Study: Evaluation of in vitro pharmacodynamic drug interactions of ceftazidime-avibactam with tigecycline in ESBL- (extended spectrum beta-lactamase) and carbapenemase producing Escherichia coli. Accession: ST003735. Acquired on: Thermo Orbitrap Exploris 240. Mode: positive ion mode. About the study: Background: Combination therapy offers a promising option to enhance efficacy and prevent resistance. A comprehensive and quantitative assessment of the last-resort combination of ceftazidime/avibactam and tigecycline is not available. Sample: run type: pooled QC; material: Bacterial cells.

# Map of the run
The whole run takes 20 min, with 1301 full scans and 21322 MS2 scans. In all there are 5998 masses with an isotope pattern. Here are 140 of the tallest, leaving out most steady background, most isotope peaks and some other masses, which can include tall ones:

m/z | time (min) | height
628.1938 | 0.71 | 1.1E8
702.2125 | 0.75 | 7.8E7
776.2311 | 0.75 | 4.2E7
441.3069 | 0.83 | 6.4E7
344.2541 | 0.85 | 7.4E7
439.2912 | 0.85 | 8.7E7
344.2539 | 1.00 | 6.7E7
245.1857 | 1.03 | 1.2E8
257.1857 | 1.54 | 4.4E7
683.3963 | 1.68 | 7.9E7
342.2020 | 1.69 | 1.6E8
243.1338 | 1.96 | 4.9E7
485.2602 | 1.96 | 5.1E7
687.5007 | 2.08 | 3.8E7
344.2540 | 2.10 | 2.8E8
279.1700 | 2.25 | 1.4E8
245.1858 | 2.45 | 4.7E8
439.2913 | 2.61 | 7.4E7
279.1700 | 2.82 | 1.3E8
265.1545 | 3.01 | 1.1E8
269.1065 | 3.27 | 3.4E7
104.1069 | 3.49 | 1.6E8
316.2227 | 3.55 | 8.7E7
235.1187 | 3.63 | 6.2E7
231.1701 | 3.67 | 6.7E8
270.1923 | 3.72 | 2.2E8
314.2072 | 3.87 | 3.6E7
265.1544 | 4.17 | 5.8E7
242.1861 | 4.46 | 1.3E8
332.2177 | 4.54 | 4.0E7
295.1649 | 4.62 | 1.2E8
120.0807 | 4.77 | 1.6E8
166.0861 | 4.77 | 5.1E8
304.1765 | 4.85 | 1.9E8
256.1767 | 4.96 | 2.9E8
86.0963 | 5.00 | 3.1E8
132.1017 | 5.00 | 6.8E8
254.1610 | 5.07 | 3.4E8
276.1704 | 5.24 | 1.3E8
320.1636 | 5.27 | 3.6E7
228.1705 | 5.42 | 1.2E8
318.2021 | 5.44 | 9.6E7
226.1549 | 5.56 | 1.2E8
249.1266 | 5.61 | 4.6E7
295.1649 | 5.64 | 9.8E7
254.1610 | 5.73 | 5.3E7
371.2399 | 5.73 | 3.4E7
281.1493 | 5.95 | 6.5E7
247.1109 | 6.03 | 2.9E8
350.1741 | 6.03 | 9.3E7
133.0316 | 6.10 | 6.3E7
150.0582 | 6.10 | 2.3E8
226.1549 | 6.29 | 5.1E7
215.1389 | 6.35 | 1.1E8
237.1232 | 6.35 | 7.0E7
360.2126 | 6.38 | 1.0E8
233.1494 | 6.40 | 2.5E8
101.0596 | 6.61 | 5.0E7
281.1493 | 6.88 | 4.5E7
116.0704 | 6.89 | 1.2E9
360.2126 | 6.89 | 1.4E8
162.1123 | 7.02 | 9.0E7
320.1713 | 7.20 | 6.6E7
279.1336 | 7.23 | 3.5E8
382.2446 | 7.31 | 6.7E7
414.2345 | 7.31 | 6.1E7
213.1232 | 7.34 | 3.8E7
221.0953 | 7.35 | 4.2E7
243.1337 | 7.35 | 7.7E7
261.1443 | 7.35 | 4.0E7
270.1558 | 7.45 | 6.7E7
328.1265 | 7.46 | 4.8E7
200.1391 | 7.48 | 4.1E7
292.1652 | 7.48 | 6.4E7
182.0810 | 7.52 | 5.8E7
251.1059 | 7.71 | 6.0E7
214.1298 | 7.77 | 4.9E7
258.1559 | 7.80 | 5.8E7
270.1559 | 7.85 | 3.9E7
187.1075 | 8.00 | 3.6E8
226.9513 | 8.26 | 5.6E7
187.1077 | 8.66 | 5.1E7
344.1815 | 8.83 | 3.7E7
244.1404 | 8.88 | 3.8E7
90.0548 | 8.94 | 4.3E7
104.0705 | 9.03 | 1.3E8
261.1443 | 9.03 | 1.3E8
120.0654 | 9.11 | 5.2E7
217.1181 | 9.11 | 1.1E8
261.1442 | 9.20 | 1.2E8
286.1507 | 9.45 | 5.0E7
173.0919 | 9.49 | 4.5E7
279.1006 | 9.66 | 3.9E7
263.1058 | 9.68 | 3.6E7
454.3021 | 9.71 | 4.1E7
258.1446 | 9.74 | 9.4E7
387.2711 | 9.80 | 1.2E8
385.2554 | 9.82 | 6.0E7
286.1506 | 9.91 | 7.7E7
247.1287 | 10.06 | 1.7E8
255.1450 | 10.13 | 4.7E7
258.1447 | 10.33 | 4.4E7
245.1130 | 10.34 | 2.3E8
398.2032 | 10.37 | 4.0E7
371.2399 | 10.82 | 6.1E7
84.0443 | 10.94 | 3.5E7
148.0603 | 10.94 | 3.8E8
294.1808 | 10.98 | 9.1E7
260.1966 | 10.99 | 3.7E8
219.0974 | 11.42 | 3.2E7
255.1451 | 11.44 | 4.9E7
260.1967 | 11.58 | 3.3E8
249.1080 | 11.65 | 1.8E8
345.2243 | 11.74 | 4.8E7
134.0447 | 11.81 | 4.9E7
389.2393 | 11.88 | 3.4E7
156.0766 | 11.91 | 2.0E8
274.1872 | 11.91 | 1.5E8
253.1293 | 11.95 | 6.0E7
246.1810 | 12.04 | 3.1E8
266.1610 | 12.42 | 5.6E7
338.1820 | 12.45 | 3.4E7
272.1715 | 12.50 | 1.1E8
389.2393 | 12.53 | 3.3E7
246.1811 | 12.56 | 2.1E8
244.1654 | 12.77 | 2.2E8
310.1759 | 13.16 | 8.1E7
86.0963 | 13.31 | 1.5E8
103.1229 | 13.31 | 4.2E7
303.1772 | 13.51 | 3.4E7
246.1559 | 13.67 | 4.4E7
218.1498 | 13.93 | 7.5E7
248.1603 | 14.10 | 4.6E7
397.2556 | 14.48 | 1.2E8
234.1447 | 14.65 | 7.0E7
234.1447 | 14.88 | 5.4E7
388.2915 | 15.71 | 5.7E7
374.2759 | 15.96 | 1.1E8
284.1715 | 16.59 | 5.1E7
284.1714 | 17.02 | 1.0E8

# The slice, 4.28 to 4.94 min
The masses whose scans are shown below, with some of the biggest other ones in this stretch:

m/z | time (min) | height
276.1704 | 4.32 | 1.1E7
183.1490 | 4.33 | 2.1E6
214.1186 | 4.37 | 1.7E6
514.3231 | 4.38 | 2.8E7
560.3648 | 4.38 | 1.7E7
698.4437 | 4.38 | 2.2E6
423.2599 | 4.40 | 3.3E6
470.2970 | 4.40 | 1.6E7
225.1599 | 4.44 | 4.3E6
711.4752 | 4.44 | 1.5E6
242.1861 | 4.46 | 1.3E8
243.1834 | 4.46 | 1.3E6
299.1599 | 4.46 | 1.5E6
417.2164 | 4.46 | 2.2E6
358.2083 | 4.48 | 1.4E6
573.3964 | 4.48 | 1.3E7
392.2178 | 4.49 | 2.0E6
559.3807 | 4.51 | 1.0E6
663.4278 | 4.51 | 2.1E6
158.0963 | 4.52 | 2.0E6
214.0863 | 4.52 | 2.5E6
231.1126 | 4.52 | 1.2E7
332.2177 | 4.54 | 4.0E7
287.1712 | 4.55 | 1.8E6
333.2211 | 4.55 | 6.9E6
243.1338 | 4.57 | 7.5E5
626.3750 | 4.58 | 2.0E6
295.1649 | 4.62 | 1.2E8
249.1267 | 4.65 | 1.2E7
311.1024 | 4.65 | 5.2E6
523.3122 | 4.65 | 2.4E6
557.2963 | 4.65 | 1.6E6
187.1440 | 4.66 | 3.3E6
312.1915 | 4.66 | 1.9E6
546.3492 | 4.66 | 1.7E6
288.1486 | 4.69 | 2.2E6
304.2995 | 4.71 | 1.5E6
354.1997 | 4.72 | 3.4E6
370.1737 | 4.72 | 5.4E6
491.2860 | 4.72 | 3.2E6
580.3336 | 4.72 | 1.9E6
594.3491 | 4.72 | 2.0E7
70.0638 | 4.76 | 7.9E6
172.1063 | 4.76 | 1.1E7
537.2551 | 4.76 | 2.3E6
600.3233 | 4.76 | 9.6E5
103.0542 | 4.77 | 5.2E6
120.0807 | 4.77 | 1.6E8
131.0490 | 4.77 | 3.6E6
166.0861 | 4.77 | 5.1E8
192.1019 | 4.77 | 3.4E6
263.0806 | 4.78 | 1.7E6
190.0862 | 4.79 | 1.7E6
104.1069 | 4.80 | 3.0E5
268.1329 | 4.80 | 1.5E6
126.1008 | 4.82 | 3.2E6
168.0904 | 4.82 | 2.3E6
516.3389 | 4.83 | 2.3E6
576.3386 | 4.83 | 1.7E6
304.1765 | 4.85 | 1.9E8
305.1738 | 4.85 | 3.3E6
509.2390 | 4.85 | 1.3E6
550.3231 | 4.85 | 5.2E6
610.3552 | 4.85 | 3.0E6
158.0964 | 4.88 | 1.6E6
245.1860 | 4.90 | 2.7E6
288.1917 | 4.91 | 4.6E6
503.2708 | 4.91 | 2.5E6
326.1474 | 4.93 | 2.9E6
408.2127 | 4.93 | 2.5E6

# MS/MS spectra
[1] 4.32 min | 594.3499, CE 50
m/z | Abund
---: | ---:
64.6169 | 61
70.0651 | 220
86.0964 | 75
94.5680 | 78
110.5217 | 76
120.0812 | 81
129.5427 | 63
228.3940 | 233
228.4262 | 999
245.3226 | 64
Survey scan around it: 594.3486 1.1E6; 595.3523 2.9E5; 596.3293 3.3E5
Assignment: Best ion formula, uncertain: C29H48N5O8+. A better scan would help confirm this. Much of the strong signal is not assigned to this ion.

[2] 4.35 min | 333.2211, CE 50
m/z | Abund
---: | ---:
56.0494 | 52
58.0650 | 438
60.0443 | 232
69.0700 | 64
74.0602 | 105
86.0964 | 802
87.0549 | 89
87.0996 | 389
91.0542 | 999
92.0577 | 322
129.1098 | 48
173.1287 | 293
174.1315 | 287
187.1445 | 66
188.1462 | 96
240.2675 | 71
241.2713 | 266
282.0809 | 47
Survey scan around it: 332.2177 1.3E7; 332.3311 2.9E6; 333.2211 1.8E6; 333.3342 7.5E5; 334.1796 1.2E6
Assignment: Likely formula C15H29N3O5 ([M+H]+, ion C15H30N3O5+). The selected precursor is its M+1 isotope peak. Estimated probability 0.93.

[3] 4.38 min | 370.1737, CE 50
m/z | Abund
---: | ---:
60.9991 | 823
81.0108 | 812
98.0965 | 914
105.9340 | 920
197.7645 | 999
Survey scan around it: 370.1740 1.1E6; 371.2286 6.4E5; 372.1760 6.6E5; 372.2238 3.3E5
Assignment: Composition C15H29KN3O5+; not identified further. Another ion of the same compound would help confirm this. Much of the strong signal is not assigned to this ion.

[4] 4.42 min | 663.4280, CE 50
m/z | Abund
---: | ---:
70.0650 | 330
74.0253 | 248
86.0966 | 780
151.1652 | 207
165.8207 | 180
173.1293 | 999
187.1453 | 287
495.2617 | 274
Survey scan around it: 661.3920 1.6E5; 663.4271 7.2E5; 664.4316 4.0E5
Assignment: Likely formula C15H29N3O5 ([2M+H]+, ion C30H59N6O10+). Another ion of the same compound would help confirm this. Estimated probability 0.74.
Peaks:
m/z 70.0650 C4H8N+
m/z 86.0966 C5H12N+
m/z 173.1293 C8H17N2O2+

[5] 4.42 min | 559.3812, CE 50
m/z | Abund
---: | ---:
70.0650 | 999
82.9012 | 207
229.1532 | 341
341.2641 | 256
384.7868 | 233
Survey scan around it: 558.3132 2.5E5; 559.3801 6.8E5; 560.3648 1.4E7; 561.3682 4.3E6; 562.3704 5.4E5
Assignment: Likely formula C26H47N5O7 ([M+NH4]+, ion C26H51N6O7+). A better scan would help confirm this. Estimated probability 0.72.
Peaks:
m/z 70.0650 C4H8N+

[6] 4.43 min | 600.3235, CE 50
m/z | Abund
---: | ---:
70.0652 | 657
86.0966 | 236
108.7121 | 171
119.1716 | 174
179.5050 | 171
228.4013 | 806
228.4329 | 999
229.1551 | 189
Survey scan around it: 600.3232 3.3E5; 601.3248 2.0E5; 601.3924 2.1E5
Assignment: Best ion formula, uncertain: C27H46N5O10+. Much of the strong signal is not assigned to this ion.

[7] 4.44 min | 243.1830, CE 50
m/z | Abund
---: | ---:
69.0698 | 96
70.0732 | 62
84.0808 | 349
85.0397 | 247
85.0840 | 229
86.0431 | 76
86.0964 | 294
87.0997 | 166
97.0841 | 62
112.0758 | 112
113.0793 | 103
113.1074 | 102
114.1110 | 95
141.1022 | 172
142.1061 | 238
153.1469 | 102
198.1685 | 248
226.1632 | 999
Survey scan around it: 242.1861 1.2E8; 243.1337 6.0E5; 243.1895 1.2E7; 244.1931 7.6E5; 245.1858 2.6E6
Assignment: By mass alone: 141.1022 C7H13N2O+, 113.1074 C6H13N2+, 112.0758 C6H10NO+, 86.0964 C5H12N+, 85.0397 C3H5N2O+, 84.0808 C5H10N+, 69.0698 C5H9+. Possible markers: 86.0964 (leucine or isoleucine immonium), 84.0808 (lysine or pipecolate immonium). The spectrum may be mixed.

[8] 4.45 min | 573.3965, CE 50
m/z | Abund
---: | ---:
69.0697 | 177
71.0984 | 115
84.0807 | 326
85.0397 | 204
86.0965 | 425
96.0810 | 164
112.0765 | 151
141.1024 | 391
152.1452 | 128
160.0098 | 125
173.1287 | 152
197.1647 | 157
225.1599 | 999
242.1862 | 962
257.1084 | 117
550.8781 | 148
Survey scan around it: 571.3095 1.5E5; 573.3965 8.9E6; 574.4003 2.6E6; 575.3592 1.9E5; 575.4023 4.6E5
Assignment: By mass alone: 173.1287 C8H17N2O2+, 141.1024 C7H13N2O+, 96.0810 C6H10N+, 86.0965 C5H12N+, 85.0397 C3H5N2O+, 84.0807 C5H10N+, 69.0697 C5H9+. Possible markers: 86.0965 (leucine or isoleucine immonium), 84.0807 (lysine or pipecolate immonium). Formula candidates: C27H53N6O7+, score 0.35.

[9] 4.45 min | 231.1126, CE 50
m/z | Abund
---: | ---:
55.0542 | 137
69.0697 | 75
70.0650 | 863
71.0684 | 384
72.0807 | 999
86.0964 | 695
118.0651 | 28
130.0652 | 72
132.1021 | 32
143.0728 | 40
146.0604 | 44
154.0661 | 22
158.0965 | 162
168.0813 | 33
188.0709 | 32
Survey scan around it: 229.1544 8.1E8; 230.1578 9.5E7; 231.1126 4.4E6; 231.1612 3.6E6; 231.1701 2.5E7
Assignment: [M+H]+ of C13H14N2O2, probably Tetrahydroharman-3-carboxylic acid, CC1NC(C(=O)O)Cc2c1[nH]c1ccccc21. Estimated probability 0.83. The spectrum may be mixed.
Peaks:
m/z 55.0542 C4H7+
m/z 69.0697 C5H9+
m/z 70.0650 C4H8N+
m/z 72.0807 C4H10N+
m/z 130.0652 C9H8N+ indolylmethyl (quinolinium)
m/z 146.0604 C9H8NO+ (C4H7NO lost)
m/z 158.0965 C11H12N+ (C2H3NO2 lost)
Chance of each structure for C13H14N2O2 [M+H]+:
Tetrahydroharman-3-carboxylic acid, CC1NC(C(=O)O)Cc2c1[nH]c1ccccc21: 0.83
other: 0.17

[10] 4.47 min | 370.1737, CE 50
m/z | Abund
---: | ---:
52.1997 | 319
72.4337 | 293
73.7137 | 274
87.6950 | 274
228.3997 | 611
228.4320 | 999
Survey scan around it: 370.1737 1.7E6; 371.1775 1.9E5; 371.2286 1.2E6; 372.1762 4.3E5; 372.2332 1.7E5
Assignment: Composition C15H29KN3O5+; not identified further. Another ion of the same compound would help confirm this. Much of the strong signal is not assigned to this ion.

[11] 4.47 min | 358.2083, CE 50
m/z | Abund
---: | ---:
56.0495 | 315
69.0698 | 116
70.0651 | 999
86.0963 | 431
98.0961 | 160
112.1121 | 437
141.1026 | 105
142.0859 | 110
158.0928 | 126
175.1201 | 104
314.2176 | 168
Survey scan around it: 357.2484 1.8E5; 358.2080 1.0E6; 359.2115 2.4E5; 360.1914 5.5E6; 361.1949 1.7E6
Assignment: Likely formula C15H27N5O5 ([M+H]+, ion C15H28N5O5+). Estimated probability 0.81.
Peaks:
m/z 56.0495 C3H6N+
m/z 69.0698 C5H9+
m/z 70.0651 C4H8N+
m/z 86.0963 C5H12N+
m/z 98.0961 C6H12N+
m/z 112.1121 C7H14N+
m/z 141.1026 C7H13N2O+
m/z 142.0859 C7H12NO2+
m/z 158.0928 C6H12N3O2+
m/z 314.2176 C14H28N5O3+ (CO2 lost)

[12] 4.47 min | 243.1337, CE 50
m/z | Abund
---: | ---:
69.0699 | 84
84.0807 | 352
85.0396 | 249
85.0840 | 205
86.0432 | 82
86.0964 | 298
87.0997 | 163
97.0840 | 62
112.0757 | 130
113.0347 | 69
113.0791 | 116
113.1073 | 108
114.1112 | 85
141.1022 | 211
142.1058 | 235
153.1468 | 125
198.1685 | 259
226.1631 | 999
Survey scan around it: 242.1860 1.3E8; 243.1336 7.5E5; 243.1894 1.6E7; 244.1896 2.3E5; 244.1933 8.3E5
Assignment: Composition C11H19N2O4+; not identified further. A better scan would help confirm this. Much of the strong signal is not assigned to this ion. The spectrum may be mixed.

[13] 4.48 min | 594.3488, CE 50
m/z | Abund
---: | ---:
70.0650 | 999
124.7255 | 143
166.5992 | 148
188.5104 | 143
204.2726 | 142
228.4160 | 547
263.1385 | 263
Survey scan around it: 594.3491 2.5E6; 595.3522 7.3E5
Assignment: Best ion formula, uncertain: C29H48N5O8+. A better scan would help confirm this. Estimated probability 0.74.
Peaks:
m/z 70.0650 C4H8N+
m/z 263.1385 C14H19N2O3+

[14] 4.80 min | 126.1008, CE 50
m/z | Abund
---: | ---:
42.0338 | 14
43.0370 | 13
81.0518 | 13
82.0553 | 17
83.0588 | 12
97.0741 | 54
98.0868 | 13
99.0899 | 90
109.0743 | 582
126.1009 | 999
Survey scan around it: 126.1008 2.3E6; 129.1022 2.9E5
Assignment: Neutral losses: NH3 to 109.0743, HCN to 99.0899.

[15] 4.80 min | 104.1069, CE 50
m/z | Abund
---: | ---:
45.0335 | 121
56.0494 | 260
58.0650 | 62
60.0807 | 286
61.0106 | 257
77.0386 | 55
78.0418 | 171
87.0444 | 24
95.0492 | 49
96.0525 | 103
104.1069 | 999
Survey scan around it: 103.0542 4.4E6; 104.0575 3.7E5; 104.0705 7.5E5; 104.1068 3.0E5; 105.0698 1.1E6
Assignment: [M]+ of C5H14NO, probably Choline, C[N+](C)(C)CCO. Estimated probability 0.80. The spectrum may be mixed.
Peaks:
m/z 45.0335 C2H5O+ (C3H9N lost)
m/z 56.0494 C3H6N+
m/z 58.0650 C3H8N+ dimethyliminium
m/z 60.0807 C3H10N+ protonated trimethylamine
m/z 104.1069 C5H14NO+ precursor
Chance of each structure:
Choline, C[N+](C)(C)CCO as [M]+: 0.80
1-(trimethylazaniumyl)ethanolate, CC([O-])[N+](C)(C)C as [M+H]+: 0.04
other: 0.16

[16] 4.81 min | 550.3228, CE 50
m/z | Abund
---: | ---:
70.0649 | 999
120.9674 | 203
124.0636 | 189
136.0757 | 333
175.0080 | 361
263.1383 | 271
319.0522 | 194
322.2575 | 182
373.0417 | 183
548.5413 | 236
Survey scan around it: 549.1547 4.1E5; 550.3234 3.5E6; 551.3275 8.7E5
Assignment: By mass alone: 136.0757 C8H10NO+, 70.0649 C4H8N+. Possible markers: 136.0757 (tyrosine immonium), 70.0649 (proline immonium).

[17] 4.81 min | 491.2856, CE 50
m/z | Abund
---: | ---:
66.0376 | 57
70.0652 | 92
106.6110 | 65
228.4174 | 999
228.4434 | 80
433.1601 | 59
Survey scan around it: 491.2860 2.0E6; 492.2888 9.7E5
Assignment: Composition C25H39N4O6+; not identified further. A better scan would help confirm this. Much of the strong signal is not assigned to this ion.

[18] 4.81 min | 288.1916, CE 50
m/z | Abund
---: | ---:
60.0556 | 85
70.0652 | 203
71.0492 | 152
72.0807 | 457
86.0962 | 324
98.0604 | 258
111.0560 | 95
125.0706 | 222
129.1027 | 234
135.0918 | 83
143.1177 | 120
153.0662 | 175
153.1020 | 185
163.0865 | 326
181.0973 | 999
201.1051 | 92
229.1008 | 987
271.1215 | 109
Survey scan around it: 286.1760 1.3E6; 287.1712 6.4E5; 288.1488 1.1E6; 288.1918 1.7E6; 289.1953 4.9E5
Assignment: Likely formula C13H25N3O4 ([M+H]+, ion C13H26N3O4+).

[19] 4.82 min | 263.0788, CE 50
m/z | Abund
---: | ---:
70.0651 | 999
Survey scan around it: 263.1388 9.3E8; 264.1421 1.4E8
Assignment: Composition C11H16KN2O3+; not identified further. Another ion of the same compound would help confirm this. Estimated probability 0.94. The spectrum may be mixed.
Peaks:
m/z 70.0651 C4H8N+

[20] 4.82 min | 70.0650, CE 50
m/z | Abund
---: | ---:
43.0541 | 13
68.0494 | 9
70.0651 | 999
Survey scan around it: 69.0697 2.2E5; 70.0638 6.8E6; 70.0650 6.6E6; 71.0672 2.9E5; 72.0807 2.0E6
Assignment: Composition C4H8N+; not identified further. Estimated probability 0.99. The spectrum may be mixed.
Peaks:
m/z 43.0541 C3H7+ (HCN lost)
m/z 70.0651 C4H8N+ precursor

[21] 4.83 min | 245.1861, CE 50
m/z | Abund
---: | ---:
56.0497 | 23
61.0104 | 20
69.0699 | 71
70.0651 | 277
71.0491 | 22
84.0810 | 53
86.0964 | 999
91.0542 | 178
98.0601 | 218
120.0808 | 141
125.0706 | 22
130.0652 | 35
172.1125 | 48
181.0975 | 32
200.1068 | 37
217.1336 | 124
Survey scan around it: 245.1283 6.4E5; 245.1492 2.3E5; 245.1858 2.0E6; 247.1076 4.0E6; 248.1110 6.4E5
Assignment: Tentatively H-Leu-Ile-OH, CCC(C)C(NC(=O)C(N)CC(C)C)C(=O)O or a related isomer (C12H24N2O3, [M+H]+). Estimated probability 0.54.
Peaks:
m/z 69.0699 C5H9+
m/z 70.0651 C4H8N+
m/z 84.0810 C5H10N+
m/z 86.0964 C5H12N+
m/z 91.0542 C7H7+
m/z 98.0601 C5H8NO+
m/z 120.0808 C8H10N+

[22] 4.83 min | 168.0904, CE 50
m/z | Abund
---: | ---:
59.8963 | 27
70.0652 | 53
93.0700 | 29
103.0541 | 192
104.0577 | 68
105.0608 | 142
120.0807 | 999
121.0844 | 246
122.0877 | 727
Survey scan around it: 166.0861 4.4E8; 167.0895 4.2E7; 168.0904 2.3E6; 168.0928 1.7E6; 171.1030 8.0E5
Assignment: By mass alone: 120.0807 C8H10N+, 103.0541 C8H7+. Possible markers: 120.0807 (phenylalanine immonium).

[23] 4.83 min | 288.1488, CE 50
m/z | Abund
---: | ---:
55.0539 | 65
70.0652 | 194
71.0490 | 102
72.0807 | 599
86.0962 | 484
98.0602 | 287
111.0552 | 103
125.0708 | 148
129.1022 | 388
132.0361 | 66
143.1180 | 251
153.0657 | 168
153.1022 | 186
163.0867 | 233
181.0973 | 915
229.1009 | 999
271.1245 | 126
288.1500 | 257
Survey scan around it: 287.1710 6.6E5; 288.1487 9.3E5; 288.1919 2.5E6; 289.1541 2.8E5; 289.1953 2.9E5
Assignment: By mass alone: 153.1022 C8H13N2O+, 153.0657 C7H9N2O2+, 143.1180 C7H15N2O+, 129.1022 C6H13N2O+, 125.0708 C6H9N2O+, 111.0552 C5H7N2O+, 98.0602 C5H8NO+, 86.0962 C5H12N+, 72.0807 C4H10N+, 71.0490 C4H7O+, 70.0652 C4H8N+, 55.0539 C4H7+. Possible markers: 86.0962 (leucine or isoleucine immonium), 70.0652 (proline immonium). The spectrum may be mixed.

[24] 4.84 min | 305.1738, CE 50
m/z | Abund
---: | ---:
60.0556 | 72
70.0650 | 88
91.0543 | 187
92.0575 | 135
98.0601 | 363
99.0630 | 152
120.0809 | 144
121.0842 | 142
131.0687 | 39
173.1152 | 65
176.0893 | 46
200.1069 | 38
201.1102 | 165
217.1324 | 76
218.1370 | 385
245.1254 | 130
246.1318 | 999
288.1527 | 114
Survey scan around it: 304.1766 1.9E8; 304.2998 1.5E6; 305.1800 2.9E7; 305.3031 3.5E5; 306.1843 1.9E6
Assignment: By mass alone: 120.0809 C8H10N+, 98.0601 C5H8NO+, 91.0543 C7H7+, 70.0650 C4H8N+. Possible markers: 91.0543 (benzyl or tropylium). The spectrum may be mixed.

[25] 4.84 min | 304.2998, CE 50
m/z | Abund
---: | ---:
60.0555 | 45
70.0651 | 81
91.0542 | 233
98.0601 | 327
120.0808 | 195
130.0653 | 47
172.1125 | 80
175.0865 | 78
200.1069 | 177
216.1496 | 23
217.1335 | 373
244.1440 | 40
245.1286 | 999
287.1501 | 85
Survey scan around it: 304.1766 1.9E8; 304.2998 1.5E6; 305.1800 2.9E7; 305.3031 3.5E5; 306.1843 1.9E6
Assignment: Best ion formula, uncertain: C21H38N+. Much of the strong signal is not assigned to this ion. The spectrum may be mixed.

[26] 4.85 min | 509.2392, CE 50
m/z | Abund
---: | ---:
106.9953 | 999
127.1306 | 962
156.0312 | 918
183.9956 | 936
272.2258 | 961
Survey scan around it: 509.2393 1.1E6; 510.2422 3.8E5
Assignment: Best ion formula, uncertain: C27H33N4O6+. Another ion of the same compound would help confirm this. Much of the strong signal is not assigned to this ion.

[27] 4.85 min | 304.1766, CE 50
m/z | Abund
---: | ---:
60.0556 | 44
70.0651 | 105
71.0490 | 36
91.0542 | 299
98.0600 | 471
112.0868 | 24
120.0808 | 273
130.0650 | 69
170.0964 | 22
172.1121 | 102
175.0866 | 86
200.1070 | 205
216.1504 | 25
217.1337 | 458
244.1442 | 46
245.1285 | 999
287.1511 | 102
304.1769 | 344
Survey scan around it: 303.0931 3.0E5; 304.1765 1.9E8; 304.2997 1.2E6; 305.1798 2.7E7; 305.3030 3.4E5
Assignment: Likely N=C(N)NCCCC1NC(=O)C(Cc2ccccc2)NC1=O or a close isomer (C15H21N5O2, [M+H]+). Estimated probability 0.76.
Peaks:
m/z 70.0651 C4H8N+
m/z 91.0542 C7H7+
m/z 98.0600 C5H8NO+
m/z 120.0808 C8H10N+
m/z 130.0650 C9H8N+
m/z 172.1121 C12H14N+
m/z 175.0866 C10H11N2O+
m/z 200.1070 C13H14NO+
m/z 217.1337 C13H17N2O+ (C2H5N3O lost)
m/z 244.1442 C14H18N3O+ (CH4N2O lost)
m/z 245.1285 C14H17N2O2+ (CH5N3 lost)
m/z 287.1511 C15H19N4O2+ (NH3 lost)
m/z 304.1769 C15H22N5O2+ precursor

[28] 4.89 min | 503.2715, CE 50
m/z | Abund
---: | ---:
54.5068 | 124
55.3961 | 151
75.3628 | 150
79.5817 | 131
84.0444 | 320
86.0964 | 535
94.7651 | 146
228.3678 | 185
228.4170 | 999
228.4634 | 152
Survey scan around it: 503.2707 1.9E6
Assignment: Best ion formula, uncertain: C22H39N4O9+. A better scan would help confirm this. Much of the strong signal is not assigned to this ion.

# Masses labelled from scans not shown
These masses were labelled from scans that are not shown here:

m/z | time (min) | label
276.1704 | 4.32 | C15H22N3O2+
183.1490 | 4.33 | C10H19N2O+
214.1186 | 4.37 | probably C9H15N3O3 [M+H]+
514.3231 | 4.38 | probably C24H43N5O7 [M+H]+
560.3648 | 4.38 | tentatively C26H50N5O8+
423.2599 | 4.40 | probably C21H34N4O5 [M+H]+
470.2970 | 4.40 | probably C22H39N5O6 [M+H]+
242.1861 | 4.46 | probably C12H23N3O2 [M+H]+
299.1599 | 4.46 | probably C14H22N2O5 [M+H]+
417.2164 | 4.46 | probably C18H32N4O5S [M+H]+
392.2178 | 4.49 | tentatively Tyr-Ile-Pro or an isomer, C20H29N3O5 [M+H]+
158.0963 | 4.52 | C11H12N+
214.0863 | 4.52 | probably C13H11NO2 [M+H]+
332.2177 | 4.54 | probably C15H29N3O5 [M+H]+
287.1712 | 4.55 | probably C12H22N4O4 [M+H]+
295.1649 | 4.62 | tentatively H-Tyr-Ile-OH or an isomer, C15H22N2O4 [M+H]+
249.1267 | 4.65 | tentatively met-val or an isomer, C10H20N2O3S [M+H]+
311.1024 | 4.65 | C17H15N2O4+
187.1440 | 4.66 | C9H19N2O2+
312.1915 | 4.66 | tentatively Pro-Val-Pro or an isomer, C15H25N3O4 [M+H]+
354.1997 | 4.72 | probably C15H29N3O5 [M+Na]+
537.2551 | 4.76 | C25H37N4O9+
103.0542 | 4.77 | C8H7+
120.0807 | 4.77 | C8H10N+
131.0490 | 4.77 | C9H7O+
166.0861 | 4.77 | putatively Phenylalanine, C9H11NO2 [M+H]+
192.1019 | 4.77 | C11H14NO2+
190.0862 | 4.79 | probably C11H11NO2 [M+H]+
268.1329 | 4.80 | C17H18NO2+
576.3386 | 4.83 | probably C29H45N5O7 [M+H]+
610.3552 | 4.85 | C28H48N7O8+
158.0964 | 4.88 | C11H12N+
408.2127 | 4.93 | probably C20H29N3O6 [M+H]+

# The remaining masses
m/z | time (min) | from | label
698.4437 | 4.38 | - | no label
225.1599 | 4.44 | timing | probably [M+H-NH3]+ of the molecule that gives 242.1861 (C12H23N3O2)
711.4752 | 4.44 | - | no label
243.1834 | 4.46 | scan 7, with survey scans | probably an isotope peak of 242.1861
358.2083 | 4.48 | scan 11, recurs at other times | probably C15H27N5O5 [M+H]+ (perhaps background, or a peak's tail)
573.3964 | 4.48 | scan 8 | no label
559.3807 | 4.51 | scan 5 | probably C26H47N5O7 [M+NH4]+
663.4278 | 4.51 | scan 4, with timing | probably [2M+H]+ of the molecule that gives 332.2177 (C15H29N3O5)
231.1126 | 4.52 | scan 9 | likely Tetrahydroharman-3-carboxylic acid, C13H14N2O2 [M+H]+ (the spectrum may be mixed)
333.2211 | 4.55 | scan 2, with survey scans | probably an isotope peak of 332.2177
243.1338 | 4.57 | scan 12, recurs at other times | probably C11H19N2O4+ (the spectrum may be mixed) (perhaps background, or a peak's tail)
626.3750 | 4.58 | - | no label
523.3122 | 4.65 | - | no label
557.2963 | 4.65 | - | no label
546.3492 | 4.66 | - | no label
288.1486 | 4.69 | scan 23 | no label
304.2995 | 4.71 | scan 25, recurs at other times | tentatively C21H38N+ (the spectrum may be mixed) (perhaps background, or a peak's tail)
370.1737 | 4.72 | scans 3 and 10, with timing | probably [M+K]+ of the molecule that gives 354.1997 (C15H29N3O5)
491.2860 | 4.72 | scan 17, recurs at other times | probably C25H39N4O6+ (the spectrum may be mixed) (perhaps background, or a peak's tail)
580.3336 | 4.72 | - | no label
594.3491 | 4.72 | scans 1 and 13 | tentatively C29H48N5O8+ (the spectrum may be mixed)
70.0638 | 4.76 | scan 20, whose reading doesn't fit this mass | no label
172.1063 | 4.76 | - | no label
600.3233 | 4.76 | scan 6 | tentatively C27H46N5O10+ (the spectrum may be mixed)
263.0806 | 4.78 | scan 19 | probably C11H16KN2O3+ (the spectrum may be mixed)
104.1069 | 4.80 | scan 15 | likely Choline, C5H14NO [M]+ (the spectrum may be mixed)
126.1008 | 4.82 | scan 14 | no label
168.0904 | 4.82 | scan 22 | no label
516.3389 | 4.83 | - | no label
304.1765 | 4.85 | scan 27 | likely N=C(N)NCCCC1NC(=O)C(Cc2ccccc2)NC1=O or an isomer, C15H21N5O2 [M+H]+
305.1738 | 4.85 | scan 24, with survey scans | probably an isotope peak of 304.1765
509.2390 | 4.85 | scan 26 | tentatively C27H33N4O6+ (the spectrum may be mixed)
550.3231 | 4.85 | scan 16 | no label
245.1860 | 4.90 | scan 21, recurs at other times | tentatively H-Leu-Ile-OH or an isomer, C12H24N2O3 [M+H]+ (perhaps background, or a peak's tail)
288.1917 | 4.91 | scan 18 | probably C13H25N3O4 [M+H]+
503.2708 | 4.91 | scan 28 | tentatively C22H39N4O9+ (the spectrum may be mixed)
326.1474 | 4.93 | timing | probably [M+K]+ of the molecule that gives 288.1917 (C13H25N3O4)

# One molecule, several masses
- At 4.46 min, 2 masses probably come from one molecule, C12H23N3O2: 242.1861 [M+H]+ and 225.1599 [M+H-NH3]+.
- At 4.54 min, 2 masses probably come from one molecule, C15H29N3O5: 332.2177 [M+H]+ and 663.4278 [2M+H]+.
- At 4.72 min, 2 masses probably come from one molecule, C15H29N3O5: 354.1997 [M+Na]+ and 370.1737 [M+K]+.
- At 4.91 min, 2 masses probably come from one molecule, C13H25N3O4: 288.1917 [M+H]+ and 326.1474 [M+K]+.